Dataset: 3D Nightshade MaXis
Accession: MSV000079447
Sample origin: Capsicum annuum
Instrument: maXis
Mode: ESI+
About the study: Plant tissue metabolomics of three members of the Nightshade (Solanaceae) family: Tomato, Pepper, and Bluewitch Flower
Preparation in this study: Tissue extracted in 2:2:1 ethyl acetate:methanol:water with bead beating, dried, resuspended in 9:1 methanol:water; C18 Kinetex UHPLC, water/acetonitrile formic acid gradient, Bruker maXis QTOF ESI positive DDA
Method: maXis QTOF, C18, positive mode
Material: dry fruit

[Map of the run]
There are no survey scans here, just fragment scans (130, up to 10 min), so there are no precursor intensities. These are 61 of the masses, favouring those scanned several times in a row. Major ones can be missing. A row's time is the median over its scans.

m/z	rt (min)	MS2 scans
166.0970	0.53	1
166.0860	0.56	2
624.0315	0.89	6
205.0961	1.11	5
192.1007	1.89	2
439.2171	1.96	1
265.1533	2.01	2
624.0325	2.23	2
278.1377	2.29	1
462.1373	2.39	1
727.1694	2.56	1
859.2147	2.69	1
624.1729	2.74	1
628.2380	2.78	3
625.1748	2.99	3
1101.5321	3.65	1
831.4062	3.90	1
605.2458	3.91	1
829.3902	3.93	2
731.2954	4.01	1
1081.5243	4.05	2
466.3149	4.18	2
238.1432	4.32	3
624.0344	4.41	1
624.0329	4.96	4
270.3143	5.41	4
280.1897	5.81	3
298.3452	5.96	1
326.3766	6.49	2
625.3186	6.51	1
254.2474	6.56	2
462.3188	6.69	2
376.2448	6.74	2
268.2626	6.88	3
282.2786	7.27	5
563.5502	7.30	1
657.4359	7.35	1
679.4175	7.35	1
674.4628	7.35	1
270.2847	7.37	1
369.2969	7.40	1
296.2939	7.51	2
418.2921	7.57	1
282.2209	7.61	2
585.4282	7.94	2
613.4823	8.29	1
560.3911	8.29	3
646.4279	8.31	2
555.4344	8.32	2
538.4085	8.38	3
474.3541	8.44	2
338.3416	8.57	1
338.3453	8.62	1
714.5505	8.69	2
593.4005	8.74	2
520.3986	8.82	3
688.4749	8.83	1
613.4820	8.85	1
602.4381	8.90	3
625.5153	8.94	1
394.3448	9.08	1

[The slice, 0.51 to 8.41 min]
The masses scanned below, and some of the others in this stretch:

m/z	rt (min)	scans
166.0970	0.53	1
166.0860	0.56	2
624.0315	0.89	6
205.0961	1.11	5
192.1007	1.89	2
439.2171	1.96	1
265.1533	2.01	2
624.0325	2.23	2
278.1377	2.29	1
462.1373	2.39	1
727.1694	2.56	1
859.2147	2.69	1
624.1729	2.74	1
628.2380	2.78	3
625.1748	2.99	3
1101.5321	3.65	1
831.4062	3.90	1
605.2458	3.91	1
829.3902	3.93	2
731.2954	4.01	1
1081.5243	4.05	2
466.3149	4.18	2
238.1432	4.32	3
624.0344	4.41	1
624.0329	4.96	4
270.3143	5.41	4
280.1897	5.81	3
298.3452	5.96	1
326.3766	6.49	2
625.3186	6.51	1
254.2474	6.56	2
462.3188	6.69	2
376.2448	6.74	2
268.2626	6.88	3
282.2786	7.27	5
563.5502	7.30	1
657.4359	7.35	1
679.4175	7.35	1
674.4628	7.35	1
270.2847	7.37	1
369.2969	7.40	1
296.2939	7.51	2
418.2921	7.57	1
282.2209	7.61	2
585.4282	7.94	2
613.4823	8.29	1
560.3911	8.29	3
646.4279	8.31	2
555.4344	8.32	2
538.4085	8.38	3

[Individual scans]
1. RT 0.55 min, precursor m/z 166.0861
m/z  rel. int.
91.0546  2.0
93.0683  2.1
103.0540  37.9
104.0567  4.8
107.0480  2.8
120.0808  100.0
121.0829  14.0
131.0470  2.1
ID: [M+H]+ of Phenylalanine (C9H11NO2); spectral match. O=C(O)C(N)Cc1ccccc1 Regioisomers cannot be ruled out by MS2.
Annotated peaks: 103.0540 C8H7+ (loss of CH5NO2); 107.0480 C7H7O+ (loss of C2H5NO); 120.0808 C8H10N+ (loss of CH2O2)

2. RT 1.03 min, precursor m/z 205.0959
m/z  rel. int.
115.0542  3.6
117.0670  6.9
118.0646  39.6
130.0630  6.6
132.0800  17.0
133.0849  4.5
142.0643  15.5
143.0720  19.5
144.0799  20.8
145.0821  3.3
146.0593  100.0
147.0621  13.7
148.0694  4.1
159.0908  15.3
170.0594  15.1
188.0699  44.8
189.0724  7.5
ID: [M+H]+ of Tryptophan (C11H12N2O2); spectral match. NC(Cc1c[nH]c2ccccc12)C(=O)O A positional isomer or stereoisomer could give the same spectrum.
Annotated peaks: 115.0542 C9H7+ (loss of C2H6N2O2); 117.0670 C4H9N2O2+ (loss of C7H4); 118.0646 C8H8N+ (*c1c[nH]c2ccccc12); 132.0800 C9H10N+ (*Cc1c[nH]c2ccccc12); 142.0643 C10H8N+ (loss of CH5NO2); 144.0799 C10H10N+ (loss of CH3NO2); 146.0593 C9H8NO+ (loss of C2H5NO); 159.0908 C10H11N2+ tryptophan immonium; 170.0594 C11H8NO+ (loss of H2O + NH3); 188.0699 C11H10NO2+ (loss of NH3)

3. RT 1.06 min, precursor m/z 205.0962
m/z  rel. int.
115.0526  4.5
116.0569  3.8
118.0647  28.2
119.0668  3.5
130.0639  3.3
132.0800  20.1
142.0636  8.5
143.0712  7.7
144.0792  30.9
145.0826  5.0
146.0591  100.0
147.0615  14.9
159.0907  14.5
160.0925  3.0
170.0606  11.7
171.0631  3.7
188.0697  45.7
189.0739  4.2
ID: [M+H]+ of Tryptophan (C11H12N2O2); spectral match. NC(Cc1c[nH]c2ccccc12)C(=O)O Isomers are not excluded. Compound class: Indoles and derivatives.
Annotated peaks: 118.0647 C8H8N+ (*c1c[nH]c2ccccc12); 130.0639 C9H8N+ indolylmethyl (quinolinium); 132.0800 C9H10N+ (*Cc1c[nH]c2ccccc12); 146.0591 C9H8NO+ (loss of C2H5NO); 159.0907 C10H11N2+ tryptophan immonium; 170.0606 C11H8NO+ (loss of H2O + NH3); 188.0697 C11H10NO2+ (loss of NH3)

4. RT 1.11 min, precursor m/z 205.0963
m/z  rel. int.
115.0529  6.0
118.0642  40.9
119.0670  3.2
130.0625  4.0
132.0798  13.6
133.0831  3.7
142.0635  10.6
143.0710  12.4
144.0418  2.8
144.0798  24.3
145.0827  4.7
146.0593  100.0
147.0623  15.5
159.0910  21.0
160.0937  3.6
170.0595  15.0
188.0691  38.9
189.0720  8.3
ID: Tryptophan, C11H12N2O2, [M+H]+, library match (level 2). SMILES NC(Cc1c[nH]c2ccccc12)C(=O)O.
Annotated peaks: 115.0529 C9H7+ (loss of C2H6N2O2); 118.0642 C8H8N+ (*c1c[nH]c2ccccc12); 132.0798 C9H10N+ (*Cc1c[nH]c2ccccc12); 144.0798 C10H10N+ (loss of CH3NO2); 146.0593 C9H8NO+ (loss of C2H5NO); 159.0910 C10H11N2+ tryptophan immonium; 170.0595 C11H8NO+ (loss of H2O + NH3); 188.0691 C11H10NO2+ (loss of NH3)

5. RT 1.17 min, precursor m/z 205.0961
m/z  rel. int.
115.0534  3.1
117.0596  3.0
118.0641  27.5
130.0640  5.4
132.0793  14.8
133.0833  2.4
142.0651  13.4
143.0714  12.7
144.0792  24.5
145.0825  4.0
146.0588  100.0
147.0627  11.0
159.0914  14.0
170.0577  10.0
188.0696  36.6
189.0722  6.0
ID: C11H12N2O2, seen as [M+H]+. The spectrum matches Tryptophan, NC(Cc1c[nH]c2ccccc12)C(=O)O (MSI level 2). Compound class: Organoheterocyclic compounds > Indoles and derivatives.
Annotated peaks: 118.0641 C8H8N+ (*c1c[nH]c2ccccc12); 130.0640 C9H8N+ indolylmethyl (quinolinium); 142.0651 C10H8N+ (loss of CH5NO2); 146.0588 C9H8NO+ (loss of C2H5NO); 159.0914 C10H11N2+ tryptophan immonium; 188.0696 C11H10NO2+ (loss of NH3)

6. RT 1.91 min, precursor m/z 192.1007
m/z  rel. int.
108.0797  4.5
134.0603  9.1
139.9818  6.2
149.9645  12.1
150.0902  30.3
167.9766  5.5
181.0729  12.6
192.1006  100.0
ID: The ion is C11H14NO2+. A better scan would help confirm this.
Annotated peaks: 108.0797 C7H10N+ (loss of C4H4O2); 134.0603 C8H8NO+ (loss of C3H6O); 150.0902 C9H12NO+ (loss of C2H2O); 192.1006 precursor

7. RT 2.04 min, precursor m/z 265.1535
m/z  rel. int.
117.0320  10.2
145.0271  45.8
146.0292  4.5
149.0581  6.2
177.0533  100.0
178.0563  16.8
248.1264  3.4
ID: Level 2: Feruloylputrescine | C14H20N2O3 | [M+H]+ | COc1cc(C=CC(=O)NCCCCN)ccc1O.
Annotated peaks: 145.0271 C9H5O2+; 177.0533 C10H9O3+ feruloyl acylium; 248.1264 C14H18NO3+ (loss of NH3)

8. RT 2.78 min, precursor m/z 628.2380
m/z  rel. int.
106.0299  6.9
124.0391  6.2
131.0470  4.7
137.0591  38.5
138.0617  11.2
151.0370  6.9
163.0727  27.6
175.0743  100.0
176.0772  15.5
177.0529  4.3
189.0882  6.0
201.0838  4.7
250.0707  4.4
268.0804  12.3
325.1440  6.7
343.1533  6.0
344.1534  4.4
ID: The ion is C32H38NO12+.
Annotated peaks: 106.0299 C6H4NO+; 124.0391 C6H6NO2+; 137.0591 C8H9O2+; 175.0743 C11H11O2+; 250.0707 C12H12NO5+; 268.0804 C12H14NO6+; 325.1440 C20H21O4+; 343.1533 C20H23O5+; 344.1534 C12H26NO10+

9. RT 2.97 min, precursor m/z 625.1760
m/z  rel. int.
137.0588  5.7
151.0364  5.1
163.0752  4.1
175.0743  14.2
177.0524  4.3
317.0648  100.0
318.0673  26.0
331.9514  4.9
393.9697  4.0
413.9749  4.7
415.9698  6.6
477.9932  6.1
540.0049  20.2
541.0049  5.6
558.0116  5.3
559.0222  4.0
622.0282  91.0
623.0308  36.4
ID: The ion is C28H33O16+. Some main peaks are unassigned, so the spectrum may be mixed.

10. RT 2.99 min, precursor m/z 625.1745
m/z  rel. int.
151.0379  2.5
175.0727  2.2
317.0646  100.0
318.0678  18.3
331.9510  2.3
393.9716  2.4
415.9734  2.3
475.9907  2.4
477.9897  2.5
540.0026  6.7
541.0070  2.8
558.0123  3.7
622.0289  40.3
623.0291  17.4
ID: The ion is C28H33O16+. Class: Flavonoids.
Annotated peaks: 317.0646 C16H13O7+

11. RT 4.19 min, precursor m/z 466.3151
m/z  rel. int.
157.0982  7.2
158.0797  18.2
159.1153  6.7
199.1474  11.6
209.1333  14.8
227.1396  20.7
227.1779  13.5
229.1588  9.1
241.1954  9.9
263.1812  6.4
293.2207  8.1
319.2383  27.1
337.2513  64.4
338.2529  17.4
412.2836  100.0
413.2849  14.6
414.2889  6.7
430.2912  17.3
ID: [M+H]+ of C26H43NO6. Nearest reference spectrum glycocholic acid, C(NC(=O)CCC(C)C1CCC2C3C(O)CC4CC(O)CCC4(C)C3CC(O)C12C)C(=O)O; the fit is partial, so an isomer is as likely.
Annotated peaks: 199.1474 C15H19+; 209.1333 C16H17+; 227.1779 C17H23+; 229.1588 C16H21O+; 241.1954 C18H25+; 337.2513 C24H33O+; 412.2836 C26H38NO3+ (loss of 3 H2O)

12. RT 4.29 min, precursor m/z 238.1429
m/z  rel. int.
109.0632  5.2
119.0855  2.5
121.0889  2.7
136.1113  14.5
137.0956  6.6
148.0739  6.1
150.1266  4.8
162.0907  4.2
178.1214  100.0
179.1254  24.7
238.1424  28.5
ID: Likely formula C13H19NO3 ([M+H]+, ion C13H20NO3+).
Annotated peaks: 136.1113 C9H14N+; 137.0956 C9H13O+; 150.1266 C10H16N+ (loss of C3H4O3); 162.0907 C10H12NO+ (loss of C3H8O2); 178.1214 C11H16NO+ (loss of C2H4O2); 238.1424 precursor

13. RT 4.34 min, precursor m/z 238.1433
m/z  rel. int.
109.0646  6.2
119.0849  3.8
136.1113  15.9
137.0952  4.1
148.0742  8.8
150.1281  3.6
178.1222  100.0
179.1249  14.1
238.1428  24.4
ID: Likely formula C13H19NO3 ([M+H]+, ion C13H20NO3+).
Annotated peaks: 109.0646 C7H9O+; 136.1113 C9H14N+; 137.0952 C9H13O+; 178.1222 C11H16NO+ (loss of C2H4O2); 238.1428 precursor

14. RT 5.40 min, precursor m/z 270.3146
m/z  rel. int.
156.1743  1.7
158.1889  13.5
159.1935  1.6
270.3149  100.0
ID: Likely Dimethyldioctylammonium, CCCCCCCC[N+](C)(C)CCCCCCCC (C18H40N, [M]+). Class: Organonitrogen compounds.
Structure candidates for C18H40N [M]+, most likely first: Dimethyldioctylammonium, CCCCCCCC[N+](C)(C)CCCCCCCC: 0.83; something else: 0.17
Annotated peaks: 156.1743 C10H22N+; 158.1889 C10H24N+; 270.3149 precursor

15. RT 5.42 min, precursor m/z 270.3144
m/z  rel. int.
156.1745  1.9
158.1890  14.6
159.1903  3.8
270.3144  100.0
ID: Likely Dimethyldioctylammonium, CCCCCCCC[N+](C)(C)CCCCCCCC (C18H40N, [M]+). Class: Organonitrogen compounds.
Structure candidates for C18H40N [M]+, most likely first: Dimethyldioctylammonium, CCCCCCCC[N+](C)(C)CCCCCCCC: 0.83; something else: 0.17
Annotated peaks: 156.1745 C10H22N+; 158.1890 C10H24N+; 270.3144 precursor

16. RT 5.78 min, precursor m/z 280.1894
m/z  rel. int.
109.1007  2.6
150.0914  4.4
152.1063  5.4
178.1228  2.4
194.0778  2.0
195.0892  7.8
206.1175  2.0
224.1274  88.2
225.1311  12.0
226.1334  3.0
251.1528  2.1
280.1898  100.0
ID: Likely formula C16H25NO3 ([M+H]+, ion C16H26NO3+).
Annotated peaks: 150.0914 C9H12NO+; 152.1063 C9H14NO+; 224.1274 C12H18NO3+ (loss of C4H8); 280.1898 precursor

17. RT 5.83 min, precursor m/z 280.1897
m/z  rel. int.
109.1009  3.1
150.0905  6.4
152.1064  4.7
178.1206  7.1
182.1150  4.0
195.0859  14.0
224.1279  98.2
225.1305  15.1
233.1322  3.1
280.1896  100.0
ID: Likely formula C16H25NO3 ([M+H]+, ion C16H26NO3+).
Annotated peaks: 150.0905 C9H12NO+; 152.1064 C9H14NO+; 224.1279 C12H18NO3+ (loss of C4H8); 280.1896 precursor

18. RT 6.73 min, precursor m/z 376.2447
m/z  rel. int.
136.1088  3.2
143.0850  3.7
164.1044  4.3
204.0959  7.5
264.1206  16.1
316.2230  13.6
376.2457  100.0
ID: Likely formula C20H35NO4 ([M+Na]+, ion C20H35NNaO4+).
Annotated peaks: 136.1088 C7H15NNa+; 143.0850 C11H11+; 164.1044 C8H15NNaO+; 264.1206 C12H19NNaO4+; 316.2230 C18H31NNaO2+ (loss of C2H4O2); 376.2457 precursor

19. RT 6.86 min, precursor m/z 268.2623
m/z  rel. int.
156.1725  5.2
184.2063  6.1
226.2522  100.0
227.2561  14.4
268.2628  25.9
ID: The ion is C17H34NO+.
Structure candidates for C17H33NO [M+H]+, most likely first: CCCCC=CCCCCCCCCCNC(C)=O (in silico): 0.17; something else: 0.83
Annotated peaks: 184.2063 C12H26N+ (loss of C5H8O); 226.2522 C15H32N+ (loss of C2H2O); 268.2628 precursor

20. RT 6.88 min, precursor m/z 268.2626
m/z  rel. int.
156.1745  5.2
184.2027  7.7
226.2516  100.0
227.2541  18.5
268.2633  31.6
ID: The ion is C17H34NO+.
Structure candidates for C17H33NO [M+H]+, most likely first: 1-dodecyl-4,4-dimethylazetidin-2-one, CCCCCCCCCCCCN1C(=O)CC1(C)C: 0.11; something else: 0.89
Annotated peaks: 156.1745 C10H22N+; 226.2516 C15H32N+ (loss of C2H2O); 268.2633 precursor

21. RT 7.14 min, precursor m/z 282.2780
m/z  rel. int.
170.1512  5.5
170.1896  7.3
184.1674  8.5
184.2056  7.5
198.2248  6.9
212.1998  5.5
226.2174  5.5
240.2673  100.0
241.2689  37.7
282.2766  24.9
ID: The ion is C18H36NO+.
Structure candidates for C18H35NO [M+H]+, most likely first: CCCCCCC=CCCCCCCCCNC(C)=O (in silico): 0.16; something else: 0.84
Annotated peaks: 170.1896 C11H24N+; 184.2056 C12H26N+ (loss of C6H10O); 212.1998 C13H26NO+ (loss of C5H10); 226.2174 C14H28NO+ (loss of C4H8); 240.2673 C16H34N+ (loss of C2H2O); 282.2766 precursor

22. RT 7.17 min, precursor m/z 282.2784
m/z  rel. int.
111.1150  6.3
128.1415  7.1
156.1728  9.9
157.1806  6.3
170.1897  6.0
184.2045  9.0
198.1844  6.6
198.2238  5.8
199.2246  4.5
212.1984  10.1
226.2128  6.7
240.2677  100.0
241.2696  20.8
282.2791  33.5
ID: Likely formula C18H35NO ([M+H]+, ion C18H36NO+). A better scan would help confirm this.
Annotated peaks: 170.1897 C11H24N+; 184.2045 C12H26N+ (loss of C6H10O); 198.1844 C12H24NO+ (loss of C6H12); 240.2677 C16H34N+ (loss of C2H2O); 282.2791 precursor

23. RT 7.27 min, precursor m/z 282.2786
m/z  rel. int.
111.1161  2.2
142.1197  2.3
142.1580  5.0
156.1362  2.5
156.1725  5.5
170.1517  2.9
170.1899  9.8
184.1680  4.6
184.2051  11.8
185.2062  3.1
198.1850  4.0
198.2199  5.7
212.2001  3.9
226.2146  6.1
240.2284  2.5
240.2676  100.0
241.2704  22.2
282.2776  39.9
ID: The ion is C18H36NO+.
Structure candidates for C18H35NO [M+H]+, most likely first: CCCCCCC=CCCCCCCCCNC(C)=O (in silico): 0.16; something else: 0.84
Annotated peaks: 142.1580 C9H20N+; 170.1899 C11H24N+; 184.1680 C11H22NO+ (loss of C7H14); 184.2051 C12H26N+ (loss of C6H10O); 198.2199 C13H28N+ (loss of C5H8O); 226.2146 C14H28NO+ (loss of C4H8); 240.2676 C16H34N+ (loss of C2H2O); 282.2776 precursor

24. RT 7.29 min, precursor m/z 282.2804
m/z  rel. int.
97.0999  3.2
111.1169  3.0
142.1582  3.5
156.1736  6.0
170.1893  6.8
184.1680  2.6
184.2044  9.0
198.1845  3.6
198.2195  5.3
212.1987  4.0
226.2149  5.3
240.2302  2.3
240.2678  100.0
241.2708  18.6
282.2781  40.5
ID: The ion is C18H36NO+.
Structure candidates for C18H35NO [M+H]+, most likely first: CCCCCCC=CCCCCCCCCNC(C)=O (in silico): 0.16; something else: 0.84
Annotated peaks: 156.1736 C10H22N+; 170.1893 C11H24N+; 184.2044 C12H26N+ (loss of C6H10O); 226.2149 C14H28NO+ (loss of C4H8); 240.2678 C16H34N+ (loss of C2H2O); 282.2781 precursor

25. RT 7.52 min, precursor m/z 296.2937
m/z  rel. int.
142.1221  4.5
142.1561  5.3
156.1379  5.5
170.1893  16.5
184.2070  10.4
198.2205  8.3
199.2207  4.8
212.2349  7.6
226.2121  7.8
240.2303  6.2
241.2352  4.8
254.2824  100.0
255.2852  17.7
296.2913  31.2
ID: Likely formula C19H37NO ([M+H]+, ion C19H38NO+).
Structure candidates for C19H37NO [M+H]+, most likely first: CCCCCCCCC=CCCCCCCCNC(C)=O (in silico): 0.19; something else: 0.81
Annotated peaks: 142.1221 C8H16NO+; 156.1379 C9H18NO+; 170.1893 C11H24N+; 184.2070 C12H26N+; 198.2205 C13H28N+ (loss of C6H10O); 240.2303 C15H30NO+ (loss of C4H8); 254.2824 C17H36N+ (loss of C2H2O); 296.2913 precursor

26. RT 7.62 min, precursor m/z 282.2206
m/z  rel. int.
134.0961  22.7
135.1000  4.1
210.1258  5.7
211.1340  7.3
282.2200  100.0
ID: Tentatively N-phenyl-4-(2,4,4-trimethylpentan-2-yl)aniline, CC(C)(C)CC(C)(C)c1ccc(Nc2ccccc2)cc1 (C20H27N, [M+H]+). Class: Benzene and substituted derivatives.
Structure candidates for C20H27N [M+H]+, most likely first: N-phenyl-4-(2,4,4-trimethylpentan-2-yl)aniline, CC(C)(C)CC(C)(C)c1ccc(Nc2ccccc2)cc1: 0.58; DBDPA, CC(C)(C)c1ccc(Nc2ccc(C(C)(C)C)cc2)cc1: 0.10; 4-(2-methylheptan-2-yl)-N-phenylaniline, CCCCCC(C)(C)c1ccc(Nc2ccccc2)cc1: 0.06; something else: 0.26
Annotated peaks: 134.0961 C9H12N+; 282.2200 precursor

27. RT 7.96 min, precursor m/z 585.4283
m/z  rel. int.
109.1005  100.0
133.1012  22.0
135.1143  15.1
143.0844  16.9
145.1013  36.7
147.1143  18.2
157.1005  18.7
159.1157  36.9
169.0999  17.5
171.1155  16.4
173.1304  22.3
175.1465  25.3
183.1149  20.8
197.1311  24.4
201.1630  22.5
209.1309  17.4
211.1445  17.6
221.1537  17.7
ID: Likely formula C40H56O3 ([M+H]+, ion C40H57O3+). Class: Prenol lipids.
Structure candidates for C40H56O3 [M+H]+, most likely first: Antheraxanthin, CC(C=CC=C(C)C=CC1=C(C)CC(O)CC1(C)C)=CC=CC=C(C)C=CC=C(C)C=CC12OC1(C)CC(O)CC2(C)C: 0.24; capsanthin, CC(C=CC=C(C)C=CC(=O)C1(C)CC(O)CC1(C)C)=CC=CC=C(C)C=CC=C(C)C=CC1=C(C)CC(O)CC1(C)C: 0.21; CC(=O)CCCC(C)(C)C(=O)C=CC(C)=CC=CC(C)=CC=CC=C(C)C=CC=C(C)C=CC12OC1(C)CCCC2(C)C: 0.04; something else: 0.51
Annotated peaks: 109.1005 C8H13+; 133.1012 C10H13+; 143.0844 C11H11+; 145.1013 C11H13+; 157.1005 C12H13+; 159.1157 C12H15+; 169.0999 C13H13+; 171.1155 C13H15+; 197.1311 C15H17+; 201.1630 C15H21+; 209.1309 C16H17+; 221.1537 C14H21O2+

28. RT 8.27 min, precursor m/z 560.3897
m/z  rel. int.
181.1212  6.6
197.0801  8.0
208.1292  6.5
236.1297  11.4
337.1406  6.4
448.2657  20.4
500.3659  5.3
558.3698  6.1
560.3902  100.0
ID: Ion formula probably C31H55NNaO6+. A better scan would help confirm this.
Annotated peaks: 197.0801 C10H13O4+; 208.1292 C10H19NNaO2+; 236.1297 C13H18NO3+; 448.2657 C23H39NNaO6+; 560.3902 precursor

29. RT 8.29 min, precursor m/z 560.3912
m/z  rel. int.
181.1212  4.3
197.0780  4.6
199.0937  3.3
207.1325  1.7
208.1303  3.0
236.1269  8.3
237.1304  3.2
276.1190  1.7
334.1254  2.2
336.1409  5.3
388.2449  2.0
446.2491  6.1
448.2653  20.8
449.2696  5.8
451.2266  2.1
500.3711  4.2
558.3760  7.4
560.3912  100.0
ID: Likely formula C31H55NO6 ([M+Na]+, ion C31H55NNaO6+). A better scan would help confirm this.
Annotated peaks: 197.0780 C8H14NaO4+; 199.0937 C8H16NaO4+; 208.1303 C10H19NNaO2+; 276.1190 C13H19NNaO4+; 334.1254 C15H21NNaO6+; 336.1409 C15H23NNaO6+; 388.2449 C21H35NNaO4+; 446.2491 C23H37NNaO6+; 448.2653 C23H39NNaO6+; 500.3711 C29H51NNaO4+ (loss of C2H4O2); 560.3912 precursor

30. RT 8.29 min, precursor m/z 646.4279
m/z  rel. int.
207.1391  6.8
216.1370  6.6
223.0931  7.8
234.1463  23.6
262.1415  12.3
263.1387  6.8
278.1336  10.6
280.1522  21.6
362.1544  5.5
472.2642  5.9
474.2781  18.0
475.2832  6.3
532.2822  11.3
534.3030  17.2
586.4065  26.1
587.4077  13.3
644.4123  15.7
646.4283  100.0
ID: Likely formula C35H61NO8 ([M+Na]+, ion C35H61NNaO8+). A better scan would help confirm this.
Annotated peaks: 207.1391 C13H19O2+; 223.0931 C10H16NaO4+; 234.1463 C12H21NNaO2+; 362.1544 C17H25NNaO6+; 472.2642 C25H39NNaO6+; 534.3030 C27H45NNaO8+; 586.4065 C33H57NNaO6+ (loss of C2H4O2); 646.4283 precursor

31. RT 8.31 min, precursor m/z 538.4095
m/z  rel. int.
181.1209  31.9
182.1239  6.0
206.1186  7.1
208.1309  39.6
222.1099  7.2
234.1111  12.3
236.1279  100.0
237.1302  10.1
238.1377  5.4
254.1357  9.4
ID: Ion formula probably C31H56NO6+.
Annotated peaks: 181.1209 C11H17O2+; 206.1186 C12H16NO2+; 234.1111 C13H16NO3+; 236.1279 C13H18NO3+

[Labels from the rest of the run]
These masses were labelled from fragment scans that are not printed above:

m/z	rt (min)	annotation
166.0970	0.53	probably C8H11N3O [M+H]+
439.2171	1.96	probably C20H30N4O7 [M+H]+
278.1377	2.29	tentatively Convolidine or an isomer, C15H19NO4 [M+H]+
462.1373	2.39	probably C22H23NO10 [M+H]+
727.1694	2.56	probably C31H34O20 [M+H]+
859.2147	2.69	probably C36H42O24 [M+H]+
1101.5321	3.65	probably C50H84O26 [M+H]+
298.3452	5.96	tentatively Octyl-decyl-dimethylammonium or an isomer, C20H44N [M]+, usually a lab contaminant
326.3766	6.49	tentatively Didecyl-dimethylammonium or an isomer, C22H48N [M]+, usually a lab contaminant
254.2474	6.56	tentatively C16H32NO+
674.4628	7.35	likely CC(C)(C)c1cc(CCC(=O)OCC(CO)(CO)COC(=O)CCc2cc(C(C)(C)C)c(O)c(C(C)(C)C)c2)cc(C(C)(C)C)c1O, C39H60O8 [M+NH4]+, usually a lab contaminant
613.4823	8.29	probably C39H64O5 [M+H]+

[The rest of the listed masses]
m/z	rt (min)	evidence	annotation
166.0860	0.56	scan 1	putatively Phenylalanine, C9H11NO2 [M+H]+
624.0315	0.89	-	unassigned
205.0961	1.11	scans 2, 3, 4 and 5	putatively Tryptophan, C11H12N2O2 [M+H]+
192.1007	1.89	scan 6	probably C11H14NO2+
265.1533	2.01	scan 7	putatively Feruloylputrescine, C14H20N2O3 [M+H]+
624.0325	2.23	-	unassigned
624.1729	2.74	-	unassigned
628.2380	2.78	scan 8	C32H38NO12+
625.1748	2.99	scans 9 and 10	probably C28H33O16+ (the spectrum may be mixed)
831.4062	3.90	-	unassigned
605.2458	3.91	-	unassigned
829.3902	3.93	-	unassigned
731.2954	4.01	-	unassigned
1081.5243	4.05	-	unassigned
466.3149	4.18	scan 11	tentatively glycocholic acid or an isomer, C26H43NO6 [M+H]+
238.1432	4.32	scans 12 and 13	probably C13H19NO3 [M+H]+
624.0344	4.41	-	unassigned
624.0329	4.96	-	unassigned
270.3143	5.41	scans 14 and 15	likely Dimethyldioctylammonium, C18H40N [M]+, usually a lab contaminant
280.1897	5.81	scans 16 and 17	probably C16H25NO3 [M+H]+
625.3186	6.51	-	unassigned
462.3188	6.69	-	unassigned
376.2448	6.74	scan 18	probably C20H35NO4 [M+Na]+
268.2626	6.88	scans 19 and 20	C17H34NO+
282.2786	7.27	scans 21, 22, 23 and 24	probably C18H35NO [M+H]+
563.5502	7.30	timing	probably [2M+H]+ of the molecule that gives 282.2786 (C18H35NO)
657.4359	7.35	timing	probably [M+H]+ of the molecule that gives 674.4628 (C39H60O8), usually a lab contaminant
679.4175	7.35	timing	probably [M+Na]+ of the molecule that gives 674.4628 (C39H60O8), usually a lab contaminant
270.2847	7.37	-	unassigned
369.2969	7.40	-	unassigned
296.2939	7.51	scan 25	probably C19H37NO [M+H]+
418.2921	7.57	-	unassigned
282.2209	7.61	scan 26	tentatively N-phenyl-4-(2,4,4-trimethylpentan-2-yl)aniline, C20H27N [M+H]+, usually a lab contaminant
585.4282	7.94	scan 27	probably C40H56O3 [M+H]+
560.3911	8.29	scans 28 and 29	probably C31H55NO6 [M+Na]+
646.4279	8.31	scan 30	probably C35H61NO8 [M+Na]+
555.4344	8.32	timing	probably [M+NH4]+ of the molecule that gives 560.3911 (C31H55NO6)
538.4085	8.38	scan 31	tentatively C31H56NO6+

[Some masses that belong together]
- At 7.27 min, 2 masses probably come from one molecule, C18H35NO: 282.2786 [M+H]+ and 563.5502 [2M+H]+.
- At 7.35 min, 3 masses probably come from one molecule, likely CC(C)(C)c1cc(CCC(=O)OCC(CO)(CO)COC(=O)CCc2cc(C(C)(C)C)c(O)c(C(C)(C)C)c2)cc(C(C)(C)C)c1O (C39H60O8), usually a lab contaminant: 674.4628 [M+NH4]+, 657.4359 [M+H]+ and 679.4175 [M+Na]+.
- At 8.29 min, 2 masses probably come from one molecule, C31H55NO6: 560.3911 [M+Na]+ and 555.4344 [M+NH4]+.